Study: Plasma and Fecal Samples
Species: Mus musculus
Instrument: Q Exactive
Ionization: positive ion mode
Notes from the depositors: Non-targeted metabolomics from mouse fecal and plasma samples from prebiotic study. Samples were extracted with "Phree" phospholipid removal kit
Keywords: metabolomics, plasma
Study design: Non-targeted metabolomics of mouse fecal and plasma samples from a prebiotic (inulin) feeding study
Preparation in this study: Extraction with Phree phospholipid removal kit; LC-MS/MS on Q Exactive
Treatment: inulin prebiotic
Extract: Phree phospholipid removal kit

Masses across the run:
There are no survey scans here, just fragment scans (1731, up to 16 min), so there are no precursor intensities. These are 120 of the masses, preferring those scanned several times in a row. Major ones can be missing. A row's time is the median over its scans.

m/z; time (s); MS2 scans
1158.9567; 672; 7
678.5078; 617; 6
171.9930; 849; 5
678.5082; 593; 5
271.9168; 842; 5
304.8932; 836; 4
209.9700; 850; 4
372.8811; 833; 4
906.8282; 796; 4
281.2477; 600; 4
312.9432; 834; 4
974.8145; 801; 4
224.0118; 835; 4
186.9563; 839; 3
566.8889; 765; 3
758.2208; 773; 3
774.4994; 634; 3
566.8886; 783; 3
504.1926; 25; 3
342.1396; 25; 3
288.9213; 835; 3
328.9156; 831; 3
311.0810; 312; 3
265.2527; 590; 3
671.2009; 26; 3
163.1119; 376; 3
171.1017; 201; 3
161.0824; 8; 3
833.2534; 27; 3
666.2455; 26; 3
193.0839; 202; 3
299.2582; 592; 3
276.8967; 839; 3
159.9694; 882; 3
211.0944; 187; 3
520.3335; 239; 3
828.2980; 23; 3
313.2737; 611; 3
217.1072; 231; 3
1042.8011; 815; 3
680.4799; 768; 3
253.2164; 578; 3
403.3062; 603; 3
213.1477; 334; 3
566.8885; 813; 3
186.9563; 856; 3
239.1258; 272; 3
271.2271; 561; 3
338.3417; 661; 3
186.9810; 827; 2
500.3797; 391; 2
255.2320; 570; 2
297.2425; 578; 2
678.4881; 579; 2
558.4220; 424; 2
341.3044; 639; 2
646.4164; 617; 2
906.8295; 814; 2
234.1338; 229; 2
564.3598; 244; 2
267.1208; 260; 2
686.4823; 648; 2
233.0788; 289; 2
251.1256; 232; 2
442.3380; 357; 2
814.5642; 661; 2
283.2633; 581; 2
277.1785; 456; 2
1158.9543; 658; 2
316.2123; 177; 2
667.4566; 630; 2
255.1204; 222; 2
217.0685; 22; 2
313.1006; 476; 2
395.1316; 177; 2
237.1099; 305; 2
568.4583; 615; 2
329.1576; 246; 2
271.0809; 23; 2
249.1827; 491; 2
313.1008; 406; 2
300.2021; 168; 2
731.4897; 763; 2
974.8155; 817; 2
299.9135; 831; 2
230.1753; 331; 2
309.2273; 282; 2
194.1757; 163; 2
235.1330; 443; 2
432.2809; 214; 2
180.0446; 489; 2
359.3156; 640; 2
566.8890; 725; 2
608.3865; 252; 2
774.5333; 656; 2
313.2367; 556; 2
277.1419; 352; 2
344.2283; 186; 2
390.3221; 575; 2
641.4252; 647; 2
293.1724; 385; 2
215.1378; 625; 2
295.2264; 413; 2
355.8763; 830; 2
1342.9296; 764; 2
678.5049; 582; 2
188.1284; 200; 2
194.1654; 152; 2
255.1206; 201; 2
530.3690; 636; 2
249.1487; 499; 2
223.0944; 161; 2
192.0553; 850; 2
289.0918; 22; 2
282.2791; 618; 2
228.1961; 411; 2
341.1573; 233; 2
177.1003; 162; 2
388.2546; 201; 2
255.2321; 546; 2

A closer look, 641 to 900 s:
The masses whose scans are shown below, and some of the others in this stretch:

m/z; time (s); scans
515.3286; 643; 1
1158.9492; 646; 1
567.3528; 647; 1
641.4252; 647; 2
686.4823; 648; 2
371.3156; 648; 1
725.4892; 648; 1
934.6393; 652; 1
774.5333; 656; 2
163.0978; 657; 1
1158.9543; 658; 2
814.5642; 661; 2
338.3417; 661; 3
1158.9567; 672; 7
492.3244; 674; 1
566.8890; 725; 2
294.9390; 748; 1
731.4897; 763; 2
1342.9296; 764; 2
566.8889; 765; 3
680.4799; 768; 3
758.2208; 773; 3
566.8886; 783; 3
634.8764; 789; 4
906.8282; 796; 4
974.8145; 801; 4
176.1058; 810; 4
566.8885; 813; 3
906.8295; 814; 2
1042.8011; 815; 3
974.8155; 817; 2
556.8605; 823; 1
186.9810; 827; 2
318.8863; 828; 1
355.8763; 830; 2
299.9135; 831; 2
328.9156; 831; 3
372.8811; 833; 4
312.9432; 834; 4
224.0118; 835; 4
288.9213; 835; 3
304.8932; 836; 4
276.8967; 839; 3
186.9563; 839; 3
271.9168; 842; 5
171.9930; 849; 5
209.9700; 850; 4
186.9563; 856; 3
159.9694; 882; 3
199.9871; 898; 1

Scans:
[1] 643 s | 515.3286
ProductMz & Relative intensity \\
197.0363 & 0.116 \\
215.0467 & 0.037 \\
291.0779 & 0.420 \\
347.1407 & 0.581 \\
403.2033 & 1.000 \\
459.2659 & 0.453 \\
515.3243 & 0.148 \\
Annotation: C31H48O4P+; most likely C31H47O4P as [M+H]+. No structure assigned. Confidence 0.84.
Peaks: 197.0363 C9H10O3P+; 291.0779 C15H16O4P+; 347.1407 C19H24O4P+ (C12H24 lost); 403.2033 C23H32O4P+ (C8H16 lost); 459.2659 C27H40O4P+ (C4H8 lost); 515.3243 C31H48O4P+ precursor

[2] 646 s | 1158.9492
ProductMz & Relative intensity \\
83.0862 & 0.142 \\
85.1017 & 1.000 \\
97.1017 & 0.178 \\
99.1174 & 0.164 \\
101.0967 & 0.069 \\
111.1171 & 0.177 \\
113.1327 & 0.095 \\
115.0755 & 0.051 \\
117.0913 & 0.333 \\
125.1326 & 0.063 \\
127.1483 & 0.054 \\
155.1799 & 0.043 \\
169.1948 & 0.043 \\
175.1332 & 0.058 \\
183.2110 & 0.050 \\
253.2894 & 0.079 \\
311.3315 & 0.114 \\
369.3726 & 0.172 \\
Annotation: Small ions: 127.1483 C9H19+, 125.1326 C9H17+, 117.0913 C6H13O2+, 115.0755 C6H11O2+, 113.1327 C8H17+, 111.1171 C8H15+, 101.0967 C6H13O+, 99.1174 C7H15+, 97.1017 C7H13+, 85.1017 C6H13+, 83.0862 C6H11+.

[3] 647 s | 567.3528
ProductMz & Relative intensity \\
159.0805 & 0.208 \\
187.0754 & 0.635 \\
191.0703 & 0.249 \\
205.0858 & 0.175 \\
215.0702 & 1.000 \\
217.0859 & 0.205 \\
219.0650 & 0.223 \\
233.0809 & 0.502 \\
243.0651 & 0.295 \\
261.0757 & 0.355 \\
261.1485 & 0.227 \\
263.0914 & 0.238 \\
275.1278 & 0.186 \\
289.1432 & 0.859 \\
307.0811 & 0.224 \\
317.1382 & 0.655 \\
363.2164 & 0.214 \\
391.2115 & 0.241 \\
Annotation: Best formula C31H50O9 as [M+H]+; not identified further.
Peaks: 159.0805 C11H11O+; 187.0754 C12H11O2+; 191.0703 C11H11O3+; 205.0858 C12H13O3+; 215.0702 C13H11O3+; 217.0859 C13H13O3+; 219.0650 C12H11O4+; 233.0809 C13H13O4+; 243.0651 C14H11O4+; 261.0757 C14H13O5+; 261.1485 C16H21O3+; 263.0914 C14H15O5+; 275.1278 C16H19O4+; 289.1432 C17H21O4+; 307.0811 C15H15O7+; 363.2164 C21H31O5+; 391.2115 C22H31O6+ (C9H20O3 lost)

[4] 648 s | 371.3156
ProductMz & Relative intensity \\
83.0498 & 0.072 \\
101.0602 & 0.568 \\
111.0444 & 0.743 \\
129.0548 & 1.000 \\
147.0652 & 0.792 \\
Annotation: [M+H]+ of Di(2-ethylhexyl) adipate (C22H42O4); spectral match. CCCCC(CC)COC(=O)CCCCC(=O)OCC(CC)CCCC. (Fatty Acyls).
Peaks: 83.0498 C5H7O+; 101.0602 C5H9O2+; 111.0444 C6H7O2+; 129.0548 C6H9O3+; 147.0652 C6H11O4+

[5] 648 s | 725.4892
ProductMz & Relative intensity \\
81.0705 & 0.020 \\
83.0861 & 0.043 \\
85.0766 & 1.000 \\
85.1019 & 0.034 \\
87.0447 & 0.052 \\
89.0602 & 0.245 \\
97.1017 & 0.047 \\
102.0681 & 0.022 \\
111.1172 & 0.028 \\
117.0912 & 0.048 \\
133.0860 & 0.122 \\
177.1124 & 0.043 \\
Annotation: Small ions: 133.0860 C6H13O3+, 89.0602 C4H9O2+, 87.0447 C4H7O2+, 85.0766 C4H9N2+. Commonly read as 89.0602 (polyethylene glycol unit), though other structures fit.

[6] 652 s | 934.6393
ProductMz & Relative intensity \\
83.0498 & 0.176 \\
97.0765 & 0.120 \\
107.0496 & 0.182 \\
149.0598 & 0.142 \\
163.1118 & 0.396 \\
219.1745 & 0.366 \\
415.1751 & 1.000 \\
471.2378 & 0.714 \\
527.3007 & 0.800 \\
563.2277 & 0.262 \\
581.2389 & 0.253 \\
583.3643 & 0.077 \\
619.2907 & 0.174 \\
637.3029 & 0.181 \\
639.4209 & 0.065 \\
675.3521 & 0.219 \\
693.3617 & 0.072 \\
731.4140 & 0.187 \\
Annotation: [M+NH4]+ of C56H84O10, probably CC(C)(C)c1cc(CCC(=O)OCC(CO)(COC(=O)CCc2cc(C(C)(C)C)c(O)c(C(C)(C)C)c2)COC(=O)CCc2cc(C(C)(C)C)c(O)c(C(C)(C)C)c2)cc(C(C)(C)C)c1O. Confidence 0.74.
Peaks: 83.0498 C5H7O+; 107.0496 C7H7O+ hydroxybenzyl; 149.0598 C9H9O2+; 163.1118 C11H15O+; 219.1745 C15H23O+; 415.1751 C23H27O7+; 471.2378 C27H35O7+; 527.3007 C31H43O7+; 581.2389 C32H37O10+; 583.3643 C35H51O7+; 637.3029 C36H45O10+
Chance of each structure for C56H84O10 [M+NH4]+: CC(C)(C)c1cc(CCC(=O)OCC(CO)(COC(=O)CCc2cc(C(C)(C)C)c(O)c(C(C)(C)C)c2)COC(=O)CCc2cc(C(C)(C)C)c(O)c(C(C)(C)C)c2)cc(C(C)(C)C)c1O (0.74); not listed (0.26)

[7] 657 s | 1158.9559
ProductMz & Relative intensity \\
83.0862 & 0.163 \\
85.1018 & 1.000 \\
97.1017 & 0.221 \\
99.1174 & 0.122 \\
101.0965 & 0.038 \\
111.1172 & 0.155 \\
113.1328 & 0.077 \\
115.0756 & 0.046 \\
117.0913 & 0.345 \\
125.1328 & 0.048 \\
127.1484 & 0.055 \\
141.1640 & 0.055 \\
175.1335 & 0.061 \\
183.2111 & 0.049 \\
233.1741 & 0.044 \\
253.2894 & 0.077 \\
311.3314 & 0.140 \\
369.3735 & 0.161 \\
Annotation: Small ions: 141.1640 C10H21+, 127.1484 C9H19+, 117.0913 C6H13O2+, 113.1328 C8H17+, 111.1172 C8H15+, 99.1174 C7H15+, 97.1017 C7H13+, 85.1018 C6H13+, 83.0862 C6H11+.

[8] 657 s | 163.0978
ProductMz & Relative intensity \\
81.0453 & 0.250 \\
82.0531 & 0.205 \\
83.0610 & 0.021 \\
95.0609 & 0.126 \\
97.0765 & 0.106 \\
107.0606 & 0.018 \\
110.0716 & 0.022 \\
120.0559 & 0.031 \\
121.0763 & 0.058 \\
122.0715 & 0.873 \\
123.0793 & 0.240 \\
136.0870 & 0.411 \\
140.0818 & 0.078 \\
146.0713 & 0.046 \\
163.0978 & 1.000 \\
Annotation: Ion formula C8H11N4+; adduct and structure open. Confidence 1.00.
Peaks: 81.0453 C4H5N2+ (C4H6N2 lost); 95.0609 C5H7N2+ (C3H4N2 lost); 97.0765 C5H9N2+ (C3H2N2 lost); 121.0763 C7H9N2+ (CH2N2 lost); 122.0715 C6H8N3+ (C2H3N lost); 123.0793 C6H9N3+•; 136.0870 C7H10N3+ (HCN lost); 146.0713 C8H8N3+ (NH3 lost); 163.0978 C8H11N4+ precursor

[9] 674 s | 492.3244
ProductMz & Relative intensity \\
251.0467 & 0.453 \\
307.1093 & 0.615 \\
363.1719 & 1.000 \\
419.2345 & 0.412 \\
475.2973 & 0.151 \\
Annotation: Tentatively bis(2,4-ditert-butylphenyl) hydrogen phosphate, CC(C)(C)c1ccc(OP(=O)(O)Oc2ccc(C(C)(C)C)cc2C(C)(C)C)c(C(C)(C)C)c1 (C28H43O4P, [M+NH4]+). Confidence 0.64. Class: Organic phosphoric acids and derivatives.
Peaks: 251.0467 C12H12O4P+; 307.1093 C16H20O4P+ (C12H27N lost); 363.1719 C20H28O4P+ (C8H19N lost); 419.2345 C24H36O4P+ (C4H11N lost); 475.2973 C28H44O4P+ (NH3 lost)
Chance of each structure for C28H43O4P [M+NH4]+: bis(2,4-ditert-butylphenyl) hydrogen phosphate, CC(C)(C)c1ccc(OP(=O)(O)Oc2ccc(C(C)(C)C)cc2C(C)(C)C)c(C(C)(C)C)c1 (0.64); bis(2,6-ditert-butylphenyl) hydrogen phosphate, CC(C)(C)c1cccc(C(C)(C)C)c1OP(=O)(O)Oc1c(C(C)(C)C)cccc1C(C)(C)C (0.04); bis(3,5-ditert-butylphenyl) hydrogen phosphate, CC(C)(C)c1cc(OP(=O)(O)Oc2cc(C(C)(C)C)cc(C(C)(C)C)c2)cc(C(C)(C)C)c1 (0.03); not listed (0.29)

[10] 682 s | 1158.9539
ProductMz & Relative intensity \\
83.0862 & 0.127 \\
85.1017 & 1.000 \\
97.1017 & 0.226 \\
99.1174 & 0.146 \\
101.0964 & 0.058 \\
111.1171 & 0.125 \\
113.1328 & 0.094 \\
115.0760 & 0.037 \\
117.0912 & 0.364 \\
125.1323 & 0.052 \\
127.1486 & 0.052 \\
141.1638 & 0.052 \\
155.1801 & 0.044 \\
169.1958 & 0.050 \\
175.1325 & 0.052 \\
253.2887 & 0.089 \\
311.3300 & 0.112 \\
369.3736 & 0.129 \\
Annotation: Small ions: 141.1638 C10H21+, 127.1486 C9H19+, 125.1323 C9H17+, 117.0912 C6H13O2+, 113.1328 C8H17+, 111.1171 C8H15+, 101.0964 C6H13O+, 99.1174 C7H15+, 97.1017 C7H13+, 85.1017 C6H13+, 83.0862 C6H11+.

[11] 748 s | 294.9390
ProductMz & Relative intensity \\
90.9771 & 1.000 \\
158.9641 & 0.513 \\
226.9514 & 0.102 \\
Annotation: Reads as salt cluster ion. Confidence 0.80.

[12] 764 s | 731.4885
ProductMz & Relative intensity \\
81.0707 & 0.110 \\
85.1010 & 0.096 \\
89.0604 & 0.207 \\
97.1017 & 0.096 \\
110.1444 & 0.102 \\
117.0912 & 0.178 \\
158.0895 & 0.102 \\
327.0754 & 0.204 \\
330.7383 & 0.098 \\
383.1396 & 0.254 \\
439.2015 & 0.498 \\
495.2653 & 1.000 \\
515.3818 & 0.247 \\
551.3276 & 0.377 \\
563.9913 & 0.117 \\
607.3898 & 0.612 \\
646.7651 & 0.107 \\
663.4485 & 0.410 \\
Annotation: Small ions: 117.0912 C6H13O2+, 97.1017 C7H13+, 89.0604 C4H9O2+, 85.1010 C6H13+. Commonly read as 89.0604 (polyethylene glycol unit), though other structures fit.

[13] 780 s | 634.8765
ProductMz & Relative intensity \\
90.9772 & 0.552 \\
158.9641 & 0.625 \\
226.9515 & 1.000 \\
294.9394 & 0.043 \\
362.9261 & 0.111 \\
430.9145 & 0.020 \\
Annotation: Reads as salt cluster ion. Confidence 0.80.

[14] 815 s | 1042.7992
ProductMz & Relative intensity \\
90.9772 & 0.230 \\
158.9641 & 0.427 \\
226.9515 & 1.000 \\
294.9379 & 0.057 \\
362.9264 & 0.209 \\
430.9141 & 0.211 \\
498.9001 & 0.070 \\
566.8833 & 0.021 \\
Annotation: Reads as salt cluster ion. Confidence 0.90.

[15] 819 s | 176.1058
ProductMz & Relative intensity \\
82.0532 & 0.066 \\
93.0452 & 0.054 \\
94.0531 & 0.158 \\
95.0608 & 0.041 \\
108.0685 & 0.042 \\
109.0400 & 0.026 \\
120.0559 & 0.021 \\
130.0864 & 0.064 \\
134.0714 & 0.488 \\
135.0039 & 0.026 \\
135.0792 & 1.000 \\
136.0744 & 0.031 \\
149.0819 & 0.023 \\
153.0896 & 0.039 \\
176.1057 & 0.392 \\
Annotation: Small ions: 134.0714 C7H8N3+.

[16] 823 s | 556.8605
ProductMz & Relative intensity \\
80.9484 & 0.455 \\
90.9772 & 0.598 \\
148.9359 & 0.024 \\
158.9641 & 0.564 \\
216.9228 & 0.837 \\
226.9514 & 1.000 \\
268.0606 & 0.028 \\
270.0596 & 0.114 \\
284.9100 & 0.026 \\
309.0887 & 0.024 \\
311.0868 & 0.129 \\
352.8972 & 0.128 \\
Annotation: Reads as inorganic or metal-containing ion. Confidence 0.80.

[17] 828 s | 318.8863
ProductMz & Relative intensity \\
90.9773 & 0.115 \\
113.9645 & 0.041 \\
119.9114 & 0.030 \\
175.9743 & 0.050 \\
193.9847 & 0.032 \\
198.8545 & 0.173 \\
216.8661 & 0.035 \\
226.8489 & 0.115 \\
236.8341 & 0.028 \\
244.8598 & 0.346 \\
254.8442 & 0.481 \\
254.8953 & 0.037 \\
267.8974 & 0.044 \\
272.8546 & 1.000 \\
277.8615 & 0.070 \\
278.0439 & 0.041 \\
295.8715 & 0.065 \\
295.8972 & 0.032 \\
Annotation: Reads as inorganic or metal-containing ion. Confidence 0.80.

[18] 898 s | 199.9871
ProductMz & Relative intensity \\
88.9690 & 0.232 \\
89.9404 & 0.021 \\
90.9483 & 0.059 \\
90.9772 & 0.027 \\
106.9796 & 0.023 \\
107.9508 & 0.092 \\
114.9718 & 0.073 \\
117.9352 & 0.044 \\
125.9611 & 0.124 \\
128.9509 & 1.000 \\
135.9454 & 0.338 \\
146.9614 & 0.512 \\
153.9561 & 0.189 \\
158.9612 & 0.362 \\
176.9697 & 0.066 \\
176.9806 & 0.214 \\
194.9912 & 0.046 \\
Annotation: Reads as inorganic or metal-containing ion. Confidence 0.80.

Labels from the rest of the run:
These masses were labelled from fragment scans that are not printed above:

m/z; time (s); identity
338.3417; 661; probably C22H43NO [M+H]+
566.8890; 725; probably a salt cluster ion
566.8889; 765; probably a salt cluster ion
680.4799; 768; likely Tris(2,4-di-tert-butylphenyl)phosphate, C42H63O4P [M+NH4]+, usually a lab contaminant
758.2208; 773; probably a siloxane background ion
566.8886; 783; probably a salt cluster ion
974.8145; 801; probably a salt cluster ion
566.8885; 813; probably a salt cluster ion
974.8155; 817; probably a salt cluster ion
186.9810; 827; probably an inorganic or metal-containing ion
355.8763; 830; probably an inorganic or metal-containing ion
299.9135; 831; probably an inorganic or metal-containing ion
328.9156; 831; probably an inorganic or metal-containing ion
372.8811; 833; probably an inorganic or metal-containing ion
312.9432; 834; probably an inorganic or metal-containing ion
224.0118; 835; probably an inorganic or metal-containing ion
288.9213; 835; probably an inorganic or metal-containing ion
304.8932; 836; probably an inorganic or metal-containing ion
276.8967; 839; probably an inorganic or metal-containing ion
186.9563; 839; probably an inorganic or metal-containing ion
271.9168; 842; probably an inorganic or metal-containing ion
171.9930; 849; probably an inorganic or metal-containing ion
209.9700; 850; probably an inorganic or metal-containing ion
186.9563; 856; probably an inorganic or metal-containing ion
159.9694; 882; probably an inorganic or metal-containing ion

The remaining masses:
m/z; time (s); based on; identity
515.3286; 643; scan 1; probably C31H47O4P [M+H]+
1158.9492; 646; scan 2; unassigned
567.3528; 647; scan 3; probably C31H50O9 [M+H]+
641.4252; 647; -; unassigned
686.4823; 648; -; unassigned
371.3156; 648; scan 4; putatively Di(2-ethylhexyl) adipate, C22H42O4 [M+H]+, usually a lab contaminant
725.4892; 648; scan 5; unassigned
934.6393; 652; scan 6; likely CC(C)(C)c1cc(CCC(=O)OCC(CO)(COC(=O)CCc2cc(C(C)(C)C)c(O)c(C(C)(C)C)c2)COC(=O)CCc2cc(C(C)(C)C)c(O)c(C(C)(C)C)c2)cc(C(C)(C)C)c1O, C56H84O10 [M+NH4]+, usually a lab contaminant
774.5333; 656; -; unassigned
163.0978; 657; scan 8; C8H11N4+
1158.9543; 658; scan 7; unassigned
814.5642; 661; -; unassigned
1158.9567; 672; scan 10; unassigned
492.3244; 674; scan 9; tentatively bis(2,4-ditert-butylphenyl) hydrogen phosphate, C28H43O4P [M+NH4]+, usually a lab contaminant
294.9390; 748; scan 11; probably a salt cluster ion
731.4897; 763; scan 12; unassigned
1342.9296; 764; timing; probably [2M+NH4]+ of the molecule that gives 680.4799 (likely Tris(2,4-di-tert-butylphenyl)phosphate), usually a lab contaminant
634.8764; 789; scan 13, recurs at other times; probably a salt cluster ion (perhaps background, or a peak's tail)
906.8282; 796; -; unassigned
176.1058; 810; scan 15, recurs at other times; unassigned (perhaps background, or a peak's tail)
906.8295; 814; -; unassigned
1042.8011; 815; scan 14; probably a salt cluster ion
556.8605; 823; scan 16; probably an inorganic or metal-containing ion
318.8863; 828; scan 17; probably an inorganic or metal-containing ion
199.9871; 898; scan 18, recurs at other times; probably an inorganic or metal-containing ion (perhaps background, or a peak's tail)

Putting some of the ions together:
- At 768 s, 2 masses probably come from one molecule, likely Tris(2,4-di-tert-butylphenyl)phosphate (C42H63O4P), usually a lab contaminant: 680.4799 [M+NH4]+ and 1342.9296 [2M+NH4]+.